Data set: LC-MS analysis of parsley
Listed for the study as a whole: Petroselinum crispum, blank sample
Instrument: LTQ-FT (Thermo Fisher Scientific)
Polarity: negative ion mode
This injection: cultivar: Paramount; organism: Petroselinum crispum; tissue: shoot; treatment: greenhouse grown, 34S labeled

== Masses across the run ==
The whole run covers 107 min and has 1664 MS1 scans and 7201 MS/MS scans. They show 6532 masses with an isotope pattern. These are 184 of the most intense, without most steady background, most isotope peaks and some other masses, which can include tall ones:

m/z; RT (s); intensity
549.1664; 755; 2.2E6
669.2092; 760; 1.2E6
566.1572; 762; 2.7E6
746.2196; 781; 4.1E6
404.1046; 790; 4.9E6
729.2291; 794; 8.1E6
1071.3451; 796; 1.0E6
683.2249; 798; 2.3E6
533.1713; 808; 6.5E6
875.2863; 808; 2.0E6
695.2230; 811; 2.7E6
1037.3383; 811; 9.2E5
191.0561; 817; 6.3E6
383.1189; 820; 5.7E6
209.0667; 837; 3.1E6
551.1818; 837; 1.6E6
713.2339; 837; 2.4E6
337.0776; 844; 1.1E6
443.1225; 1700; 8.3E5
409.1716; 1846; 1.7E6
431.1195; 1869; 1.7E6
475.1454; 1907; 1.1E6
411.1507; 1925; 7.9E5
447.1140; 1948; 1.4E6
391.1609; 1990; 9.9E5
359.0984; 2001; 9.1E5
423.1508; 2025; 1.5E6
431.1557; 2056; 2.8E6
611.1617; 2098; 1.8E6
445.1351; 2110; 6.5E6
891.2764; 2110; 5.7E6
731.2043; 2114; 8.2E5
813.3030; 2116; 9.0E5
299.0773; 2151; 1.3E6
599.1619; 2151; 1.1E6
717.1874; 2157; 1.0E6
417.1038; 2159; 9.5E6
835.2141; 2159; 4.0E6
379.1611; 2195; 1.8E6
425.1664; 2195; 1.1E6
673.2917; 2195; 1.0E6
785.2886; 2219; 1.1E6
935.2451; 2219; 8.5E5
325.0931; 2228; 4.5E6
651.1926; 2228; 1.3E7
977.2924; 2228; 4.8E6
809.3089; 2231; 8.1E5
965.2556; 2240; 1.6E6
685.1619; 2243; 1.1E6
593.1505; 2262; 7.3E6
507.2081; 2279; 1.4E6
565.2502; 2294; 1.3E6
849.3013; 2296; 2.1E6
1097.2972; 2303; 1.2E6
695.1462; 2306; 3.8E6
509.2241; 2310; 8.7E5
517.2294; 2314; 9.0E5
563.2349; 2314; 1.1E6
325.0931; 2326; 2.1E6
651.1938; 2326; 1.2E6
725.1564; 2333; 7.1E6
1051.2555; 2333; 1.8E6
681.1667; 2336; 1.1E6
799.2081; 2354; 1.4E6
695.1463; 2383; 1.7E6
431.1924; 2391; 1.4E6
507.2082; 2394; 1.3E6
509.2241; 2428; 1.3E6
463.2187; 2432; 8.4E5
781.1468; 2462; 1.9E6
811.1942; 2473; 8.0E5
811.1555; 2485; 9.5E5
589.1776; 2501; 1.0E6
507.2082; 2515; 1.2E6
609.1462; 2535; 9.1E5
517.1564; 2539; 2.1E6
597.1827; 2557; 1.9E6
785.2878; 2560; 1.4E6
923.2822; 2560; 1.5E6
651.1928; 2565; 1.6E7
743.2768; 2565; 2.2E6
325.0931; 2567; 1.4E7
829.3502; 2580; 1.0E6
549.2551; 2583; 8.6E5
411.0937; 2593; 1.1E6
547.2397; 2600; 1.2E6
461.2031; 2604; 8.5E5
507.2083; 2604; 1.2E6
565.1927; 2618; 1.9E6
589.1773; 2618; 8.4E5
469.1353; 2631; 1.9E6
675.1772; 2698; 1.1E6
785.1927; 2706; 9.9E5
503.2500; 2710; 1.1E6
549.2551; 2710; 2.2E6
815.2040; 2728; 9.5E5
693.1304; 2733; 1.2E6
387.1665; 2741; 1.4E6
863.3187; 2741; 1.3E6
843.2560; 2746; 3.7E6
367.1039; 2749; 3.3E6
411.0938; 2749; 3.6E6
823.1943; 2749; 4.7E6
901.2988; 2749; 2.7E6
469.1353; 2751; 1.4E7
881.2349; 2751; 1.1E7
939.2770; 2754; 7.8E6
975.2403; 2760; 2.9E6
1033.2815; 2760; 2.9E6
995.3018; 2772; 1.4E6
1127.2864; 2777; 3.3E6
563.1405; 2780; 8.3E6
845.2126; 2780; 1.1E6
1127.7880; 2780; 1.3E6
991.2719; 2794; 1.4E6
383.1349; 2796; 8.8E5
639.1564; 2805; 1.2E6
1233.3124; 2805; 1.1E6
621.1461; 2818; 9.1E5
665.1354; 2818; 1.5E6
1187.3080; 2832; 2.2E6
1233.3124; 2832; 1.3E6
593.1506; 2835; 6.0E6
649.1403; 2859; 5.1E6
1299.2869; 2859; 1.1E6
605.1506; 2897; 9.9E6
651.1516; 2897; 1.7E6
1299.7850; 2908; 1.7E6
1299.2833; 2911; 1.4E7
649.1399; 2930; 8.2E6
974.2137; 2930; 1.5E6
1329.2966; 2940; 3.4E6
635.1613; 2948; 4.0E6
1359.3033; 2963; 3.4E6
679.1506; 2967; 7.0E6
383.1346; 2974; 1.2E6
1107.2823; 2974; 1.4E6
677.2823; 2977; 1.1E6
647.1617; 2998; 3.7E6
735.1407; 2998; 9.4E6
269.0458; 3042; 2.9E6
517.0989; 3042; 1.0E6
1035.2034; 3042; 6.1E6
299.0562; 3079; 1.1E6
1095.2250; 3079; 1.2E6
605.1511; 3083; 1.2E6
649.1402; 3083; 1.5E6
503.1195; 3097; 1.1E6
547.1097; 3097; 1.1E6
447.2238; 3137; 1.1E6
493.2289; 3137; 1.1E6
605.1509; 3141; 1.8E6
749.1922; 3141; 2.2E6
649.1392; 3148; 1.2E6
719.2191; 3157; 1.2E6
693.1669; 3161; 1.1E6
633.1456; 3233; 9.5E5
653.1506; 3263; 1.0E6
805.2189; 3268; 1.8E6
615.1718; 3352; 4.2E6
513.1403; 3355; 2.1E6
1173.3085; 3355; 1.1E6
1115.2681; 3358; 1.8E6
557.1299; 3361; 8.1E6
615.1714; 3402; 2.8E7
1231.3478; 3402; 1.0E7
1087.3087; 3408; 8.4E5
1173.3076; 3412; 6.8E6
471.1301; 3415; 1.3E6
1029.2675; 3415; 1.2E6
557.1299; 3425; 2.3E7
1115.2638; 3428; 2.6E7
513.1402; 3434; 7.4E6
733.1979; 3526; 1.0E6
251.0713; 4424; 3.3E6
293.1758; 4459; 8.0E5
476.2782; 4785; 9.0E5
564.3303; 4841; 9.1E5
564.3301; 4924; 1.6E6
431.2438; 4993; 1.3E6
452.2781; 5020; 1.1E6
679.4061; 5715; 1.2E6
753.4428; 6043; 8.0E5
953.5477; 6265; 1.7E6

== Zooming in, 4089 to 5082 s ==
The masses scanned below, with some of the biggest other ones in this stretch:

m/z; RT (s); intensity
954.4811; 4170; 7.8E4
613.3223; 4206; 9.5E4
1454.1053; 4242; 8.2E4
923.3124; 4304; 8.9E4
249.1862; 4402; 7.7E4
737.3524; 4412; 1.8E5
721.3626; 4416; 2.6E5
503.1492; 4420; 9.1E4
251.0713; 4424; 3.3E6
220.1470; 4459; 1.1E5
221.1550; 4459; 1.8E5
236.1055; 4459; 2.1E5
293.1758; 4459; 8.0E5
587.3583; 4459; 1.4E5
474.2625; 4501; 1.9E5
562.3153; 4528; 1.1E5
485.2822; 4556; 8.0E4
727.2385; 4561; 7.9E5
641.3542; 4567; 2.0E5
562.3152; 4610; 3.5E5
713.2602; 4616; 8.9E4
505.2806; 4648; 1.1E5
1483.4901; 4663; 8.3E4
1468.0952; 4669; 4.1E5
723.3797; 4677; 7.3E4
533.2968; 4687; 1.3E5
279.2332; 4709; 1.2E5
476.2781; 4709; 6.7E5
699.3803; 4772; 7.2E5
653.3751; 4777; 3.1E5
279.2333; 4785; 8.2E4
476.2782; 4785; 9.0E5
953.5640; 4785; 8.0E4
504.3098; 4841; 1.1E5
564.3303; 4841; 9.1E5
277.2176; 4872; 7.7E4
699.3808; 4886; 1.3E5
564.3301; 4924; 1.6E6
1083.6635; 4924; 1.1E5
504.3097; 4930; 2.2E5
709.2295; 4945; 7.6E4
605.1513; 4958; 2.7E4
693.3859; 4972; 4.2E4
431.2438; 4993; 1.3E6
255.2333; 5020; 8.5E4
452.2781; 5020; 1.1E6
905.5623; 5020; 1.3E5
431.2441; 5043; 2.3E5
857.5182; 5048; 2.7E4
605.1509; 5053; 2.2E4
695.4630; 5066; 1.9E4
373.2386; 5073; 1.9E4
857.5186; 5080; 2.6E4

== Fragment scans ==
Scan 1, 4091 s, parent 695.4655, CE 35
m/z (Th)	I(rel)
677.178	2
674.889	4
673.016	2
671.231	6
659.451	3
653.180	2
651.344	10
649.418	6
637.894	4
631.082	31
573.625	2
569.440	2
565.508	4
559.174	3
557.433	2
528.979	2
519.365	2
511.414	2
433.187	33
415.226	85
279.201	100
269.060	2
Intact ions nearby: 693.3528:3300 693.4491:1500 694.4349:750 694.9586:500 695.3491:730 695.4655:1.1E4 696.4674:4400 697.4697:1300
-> Tentative composition C39H68O8P-. Some main peaks are unassigned, so the spectrum may be mixed.

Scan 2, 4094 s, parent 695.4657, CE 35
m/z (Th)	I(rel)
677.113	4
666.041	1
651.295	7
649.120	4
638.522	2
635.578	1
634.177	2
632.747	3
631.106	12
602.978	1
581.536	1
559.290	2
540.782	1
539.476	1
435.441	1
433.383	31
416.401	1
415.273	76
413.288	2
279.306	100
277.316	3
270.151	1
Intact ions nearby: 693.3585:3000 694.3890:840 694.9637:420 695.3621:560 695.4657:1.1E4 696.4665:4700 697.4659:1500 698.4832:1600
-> Tentatively the lipid PA 36:4 (C39H69O8P, [M-H]-). A better scan would help confirm this. (p = 0.53).
Assigned peaks: m/z 279.306 C20H39-

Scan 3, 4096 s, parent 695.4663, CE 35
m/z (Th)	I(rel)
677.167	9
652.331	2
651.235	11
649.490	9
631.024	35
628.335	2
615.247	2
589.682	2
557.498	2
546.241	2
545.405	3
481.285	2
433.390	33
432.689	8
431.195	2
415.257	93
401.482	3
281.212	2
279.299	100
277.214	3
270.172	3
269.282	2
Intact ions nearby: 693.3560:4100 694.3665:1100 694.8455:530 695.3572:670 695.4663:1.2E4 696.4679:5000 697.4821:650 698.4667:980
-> Tentative composition C39H68O8P-. A better scan would help confirm this. Some main peaks are unassigned, so the spectrum may be mixed.

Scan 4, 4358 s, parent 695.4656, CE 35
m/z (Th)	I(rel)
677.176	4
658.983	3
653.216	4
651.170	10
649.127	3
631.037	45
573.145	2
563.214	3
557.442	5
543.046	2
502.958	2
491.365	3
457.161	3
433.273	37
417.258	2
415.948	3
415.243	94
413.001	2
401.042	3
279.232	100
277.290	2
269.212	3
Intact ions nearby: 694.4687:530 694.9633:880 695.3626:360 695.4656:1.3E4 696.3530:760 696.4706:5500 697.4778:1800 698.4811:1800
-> Likely formula C39H69O8P ([M-H]-, ion C39H68O8P-).

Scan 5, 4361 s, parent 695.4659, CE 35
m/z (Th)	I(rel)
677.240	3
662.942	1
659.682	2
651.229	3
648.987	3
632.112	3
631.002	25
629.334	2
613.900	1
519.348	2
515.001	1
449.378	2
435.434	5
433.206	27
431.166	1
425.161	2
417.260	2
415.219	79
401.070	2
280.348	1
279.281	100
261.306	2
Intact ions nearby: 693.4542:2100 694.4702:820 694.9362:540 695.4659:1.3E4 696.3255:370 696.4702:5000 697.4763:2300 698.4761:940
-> Tentative composition C39H68O8P-. A better scan would help confirm this. Some main peaks are unassigned, so the spectrum may be mixed.

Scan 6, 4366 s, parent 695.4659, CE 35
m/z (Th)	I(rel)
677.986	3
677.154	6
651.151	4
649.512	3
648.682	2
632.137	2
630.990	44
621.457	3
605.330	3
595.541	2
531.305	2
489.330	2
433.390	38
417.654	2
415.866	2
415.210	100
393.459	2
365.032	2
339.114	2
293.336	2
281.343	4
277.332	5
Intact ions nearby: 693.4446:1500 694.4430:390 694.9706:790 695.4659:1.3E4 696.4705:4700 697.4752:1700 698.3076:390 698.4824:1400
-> Tentative composition C39H68O8P-. A better scan would help confirm this. Some main peaks are unassigned, so the spectrum may be mixed.

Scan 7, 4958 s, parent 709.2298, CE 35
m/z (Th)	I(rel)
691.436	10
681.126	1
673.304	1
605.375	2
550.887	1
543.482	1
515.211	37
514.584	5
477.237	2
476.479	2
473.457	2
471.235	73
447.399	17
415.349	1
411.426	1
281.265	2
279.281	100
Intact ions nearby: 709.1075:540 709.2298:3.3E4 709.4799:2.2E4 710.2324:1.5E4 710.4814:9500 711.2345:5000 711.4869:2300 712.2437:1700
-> Candidate ion formulas, none certain: C28H41N2O19-, score 0.14. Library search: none.

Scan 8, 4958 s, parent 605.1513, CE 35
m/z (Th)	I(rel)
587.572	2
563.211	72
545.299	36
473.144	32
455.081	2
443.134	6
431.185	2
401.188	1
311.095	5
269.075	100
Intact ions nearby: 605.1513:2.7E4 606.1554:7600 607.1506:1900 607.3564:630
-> Tentative composition C28H29O15-. A better scan would help confirm this. Some main peaks are unassigned, so the spectrum may be mixed.

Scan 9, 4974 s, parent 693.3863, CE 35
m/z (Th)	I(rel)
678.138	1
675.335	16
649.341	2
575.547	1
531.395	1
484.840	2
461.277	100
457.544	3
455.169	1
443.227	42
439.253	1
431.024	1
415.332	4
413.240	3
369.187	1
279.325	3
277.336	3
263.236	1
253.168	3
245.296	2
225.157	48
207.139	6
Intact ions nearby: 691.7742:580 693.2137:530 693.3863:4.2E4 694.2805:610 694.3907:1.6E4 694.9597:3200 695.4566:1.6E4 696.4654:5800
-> Candidate ion formulas, none certain: C38H53N4O8-, score 0.08. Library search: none.

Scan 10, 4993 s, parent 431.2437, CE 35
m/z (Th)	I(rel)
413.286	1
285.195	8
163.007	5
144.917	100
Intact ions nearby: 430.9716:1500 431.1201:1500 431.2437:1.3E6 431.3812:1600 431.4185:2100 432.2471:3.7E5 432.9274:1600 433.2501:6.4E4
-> Tentative composition C25H35O6-. A better scan would help confirm this. Some main peaks are unassigned, so the spectrum may be mixed.

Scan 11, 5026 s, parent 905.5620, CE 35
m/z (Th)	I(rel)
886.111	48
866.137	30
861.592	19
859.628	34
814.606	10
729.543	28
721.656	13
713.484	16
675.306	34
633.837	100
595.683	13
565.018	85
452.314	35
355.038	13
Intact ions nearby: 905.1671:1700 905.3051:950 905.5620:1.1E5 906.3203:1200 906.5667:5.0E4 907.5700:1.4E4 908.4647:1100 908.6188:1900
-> Tentative composition C42H87N2O14P2-. Another ion of the same compound would help confirm this. Some main peaks are unassigned, so the spectrum may be mixed.

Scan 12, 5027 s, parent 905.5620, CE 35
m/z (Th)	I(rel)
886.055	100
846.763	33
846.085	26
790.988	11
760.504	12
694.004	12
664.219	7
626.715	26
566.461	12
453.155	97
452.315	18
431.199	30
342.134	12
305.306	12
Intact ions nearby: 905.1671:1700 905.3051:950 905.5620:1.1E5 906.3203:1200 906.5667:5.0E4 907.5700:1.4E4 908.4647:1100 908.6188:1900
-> Tentative composition C42H87N2O14P2-. Another ion of the same compound would help confirm this. Some main peaks are unassigned, so the spectrum may be mixed.

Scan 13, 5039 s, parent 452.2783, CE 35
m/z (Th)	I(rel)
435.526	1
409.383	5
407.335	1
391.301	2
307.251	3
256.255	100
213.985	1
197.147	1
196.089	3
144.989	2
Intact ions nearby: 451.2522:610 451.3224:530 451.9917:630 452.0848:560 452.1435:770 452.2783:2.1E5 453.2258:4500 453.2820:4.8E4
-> Tentative composition C21H43NO7P-. A better scan would help confirm this.

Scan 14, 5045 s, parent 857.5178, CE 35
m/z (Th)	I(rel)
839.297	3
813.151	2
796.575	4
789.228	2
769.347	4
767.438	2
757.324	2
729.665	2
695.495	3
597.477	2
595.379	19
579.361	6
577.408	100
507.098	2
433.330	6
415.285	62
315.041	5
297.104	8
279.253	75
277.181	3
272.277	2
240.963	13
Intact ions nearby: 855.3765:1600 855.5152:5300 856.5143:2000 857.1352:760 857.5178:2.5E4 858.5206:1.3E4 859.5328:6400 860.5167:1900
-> Tentative composition C45H78O13P-.

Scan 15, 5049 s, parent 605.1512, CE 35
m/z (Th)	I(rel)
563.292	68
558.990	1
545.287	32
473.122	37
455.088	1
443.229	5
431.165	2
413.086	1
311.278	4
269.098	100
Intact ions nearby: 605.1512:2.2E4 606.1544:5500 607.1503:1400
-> Tentative composition C28H29O15-. A better scan would help confirm this.

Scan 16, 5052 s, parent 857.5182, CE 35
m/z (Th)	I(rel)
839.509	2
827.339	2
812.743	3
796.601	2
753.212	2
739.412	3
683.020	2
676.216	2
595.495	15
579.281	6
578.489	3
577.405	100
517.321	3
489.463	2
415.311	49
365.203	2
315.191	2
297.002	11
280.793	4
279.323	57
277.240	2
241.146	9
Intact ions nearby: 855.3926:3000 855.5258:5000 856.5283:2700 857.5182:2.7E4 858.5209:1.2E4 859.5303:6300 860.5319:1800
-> Tentative composition C45H78O13P-. (p = 0.54).
Assigned peaks: m/z 241.146 C13H21O4-; m/z 297.002 C8H10O10P-; m/z 577.405 C34H58O5P-; m/z 595.495 C36H67O6-

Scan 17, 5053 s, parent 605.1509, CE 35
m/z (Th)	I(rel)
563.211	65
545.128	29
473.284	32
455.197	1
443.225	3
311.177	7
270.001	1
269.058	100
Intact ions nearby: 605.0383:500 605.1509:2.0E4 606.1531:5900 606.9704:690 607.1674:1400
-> Tentative composition C28H29O15-. A better scan would help confirm this. Some main peaks are unassigned, so the spectrum may be mixed.

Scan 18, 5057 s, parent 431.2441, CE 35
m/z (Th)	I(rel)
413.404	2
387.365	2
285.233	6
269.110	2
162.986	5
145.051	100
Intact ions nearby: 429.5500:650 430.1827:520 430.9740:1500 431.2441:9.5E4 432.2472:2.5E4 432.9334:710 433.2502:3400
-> Tentative composition C25H35O6-. (p = 0.58).
Assigned peaks: m/z 145.051 C6H9O4-

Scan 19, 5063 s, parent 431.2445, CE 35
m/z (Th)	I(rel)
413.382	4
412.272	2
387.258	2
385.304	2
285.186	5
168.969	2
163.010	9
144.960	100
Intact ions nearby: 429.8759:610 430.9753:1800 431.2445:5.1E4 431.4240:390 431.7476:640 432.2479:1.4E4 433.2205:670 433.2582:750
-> Ion formula C25H35O6-; adduct and structure open. A better scan would help confirm this. Some main peaks are unassigned, so the spectrum may be mixed.

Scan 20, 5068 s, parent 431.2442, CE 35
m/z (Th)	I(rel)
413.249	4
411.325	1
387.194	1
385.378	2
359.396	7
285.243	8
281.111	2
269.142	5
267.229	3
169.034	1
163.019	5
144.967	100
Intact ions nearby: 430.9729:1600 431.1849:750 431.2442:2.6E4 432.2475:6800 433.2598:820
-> Ion formula C25H35O6-; adduct and structure open. A better scan would help confirm this. Some main peaks are unassigned, so the spectrum may be mixed.

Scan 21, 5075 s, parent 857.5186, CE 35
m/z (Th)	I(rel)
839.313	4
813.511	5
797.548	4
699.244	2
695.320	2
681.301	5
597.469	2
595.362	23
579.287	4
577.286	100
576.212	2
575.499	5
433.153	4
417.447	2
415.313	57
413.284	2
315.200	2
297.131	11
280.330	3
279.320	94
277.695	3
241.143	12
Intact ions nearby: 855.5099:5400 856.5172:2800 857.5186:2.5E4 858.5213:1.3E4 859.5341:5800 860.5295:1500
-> Ion formula C45H78O13P-; adduct and structure open.

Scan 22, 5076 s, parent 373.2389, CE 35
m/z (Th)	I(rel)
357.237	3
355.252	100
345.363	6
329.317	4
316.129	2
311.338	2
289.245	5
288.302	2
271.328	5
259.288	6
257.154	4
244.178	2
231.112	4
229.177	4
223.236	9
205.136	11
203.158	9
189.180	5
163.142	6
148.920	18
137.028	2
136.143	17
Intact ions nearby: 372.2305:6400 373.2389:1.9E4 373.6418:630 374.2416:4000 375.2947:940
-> Tentative composition C23H33O4-. A better scan would help confirm this. Some main peaks are unassigned, so the spectrum may be mixed.

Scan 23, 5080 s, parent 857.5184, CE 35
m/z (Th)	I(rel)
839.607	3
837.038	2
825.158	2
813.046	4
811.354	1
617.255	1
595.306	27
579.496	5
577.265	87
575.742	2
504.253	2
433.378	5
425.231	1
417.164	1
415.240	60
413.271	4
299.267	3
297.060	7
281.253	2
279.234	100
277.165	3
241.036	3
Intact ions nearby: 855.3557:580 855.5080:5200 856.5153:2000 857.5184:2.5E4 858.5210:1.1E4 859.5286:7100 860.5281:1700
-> Tentative composition C45H78O13P-.

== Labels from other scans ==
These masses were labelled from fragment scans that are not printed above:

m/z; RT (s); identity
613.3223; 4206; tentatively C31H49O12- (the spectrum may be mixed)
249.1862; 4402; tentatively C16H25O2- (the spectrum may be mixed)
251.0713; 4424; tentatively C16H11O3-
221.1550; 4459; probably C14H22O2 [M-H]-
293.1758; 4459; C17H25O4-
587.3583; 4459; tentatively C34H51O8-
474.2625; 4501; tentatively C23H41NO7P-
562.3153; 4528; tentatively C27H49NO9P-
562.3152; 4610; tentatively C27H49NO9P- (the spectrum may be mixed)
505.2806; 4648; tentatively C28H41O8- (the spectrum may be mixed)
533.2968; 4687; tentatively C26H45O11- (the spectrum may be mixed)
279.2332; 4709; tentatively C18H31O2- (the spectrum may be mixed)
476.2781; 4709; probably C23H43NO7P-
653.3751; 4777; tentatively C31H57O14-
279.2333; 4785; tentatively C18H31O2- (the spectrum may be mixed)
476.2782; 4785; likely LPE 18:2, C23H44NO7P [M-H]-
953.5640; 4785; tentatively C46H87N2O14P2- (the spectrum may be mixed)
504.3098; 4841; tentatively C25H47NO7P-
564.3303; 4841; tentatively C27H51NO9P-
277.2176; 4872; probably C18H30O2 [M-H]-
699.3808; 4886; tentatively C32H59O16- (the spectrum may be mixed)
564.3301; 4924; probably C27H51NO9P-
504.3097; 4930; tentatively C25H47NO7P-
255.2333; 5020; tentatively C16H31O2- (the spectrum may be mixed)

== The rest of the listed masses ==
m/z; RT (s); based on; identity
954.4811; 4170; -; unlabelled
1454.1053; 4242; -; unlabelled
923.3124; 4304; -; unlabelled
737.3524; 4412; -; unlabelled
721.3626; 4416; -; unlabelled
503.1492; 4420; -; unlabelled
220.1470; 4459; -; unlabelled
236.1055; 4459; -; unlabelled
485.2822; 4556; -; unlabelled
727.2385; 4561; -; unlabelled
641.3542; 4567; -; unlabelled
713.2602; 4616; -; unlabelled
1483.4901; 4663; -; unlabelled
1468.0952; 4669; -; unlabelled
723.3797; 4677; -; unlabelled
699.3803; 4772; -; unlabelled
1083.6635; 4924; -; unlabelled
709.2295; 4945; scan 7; unlabelled
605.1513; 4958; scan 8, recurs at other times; tentatively C28H29O15- (the spectrum may be mixed) (perhaps background, or a peak's tail)
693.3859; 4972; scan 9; unlabelled
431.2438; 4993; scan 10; tentatively C25H35O6- (the spectrum may be mixed)
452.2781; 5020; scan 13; tentatively C21H43NO7P-
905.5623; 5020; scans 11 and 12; tentatively C42H87N2O14P2- (the spectrum may be mixed)
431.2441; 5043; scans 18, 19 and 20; tentatively C25H35O6-
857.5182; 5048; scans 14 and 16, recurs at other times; tentatively C45H78O13P- (perhaps background, or a peak's tail)
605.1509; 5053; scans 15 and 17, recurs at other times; tentatively C28H29O15- (perhaps background, or a peak's tail)
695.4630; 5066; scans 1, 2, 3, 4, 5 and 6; tentatively PA 36:4, C39H69O8P [M-H]-
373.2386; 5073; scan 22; tentatively C23H33O4- (the spectrum may be mixed)
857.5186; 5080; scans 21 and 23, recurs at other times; probably C45H78O13P- (perhaps background, or a peak's tail)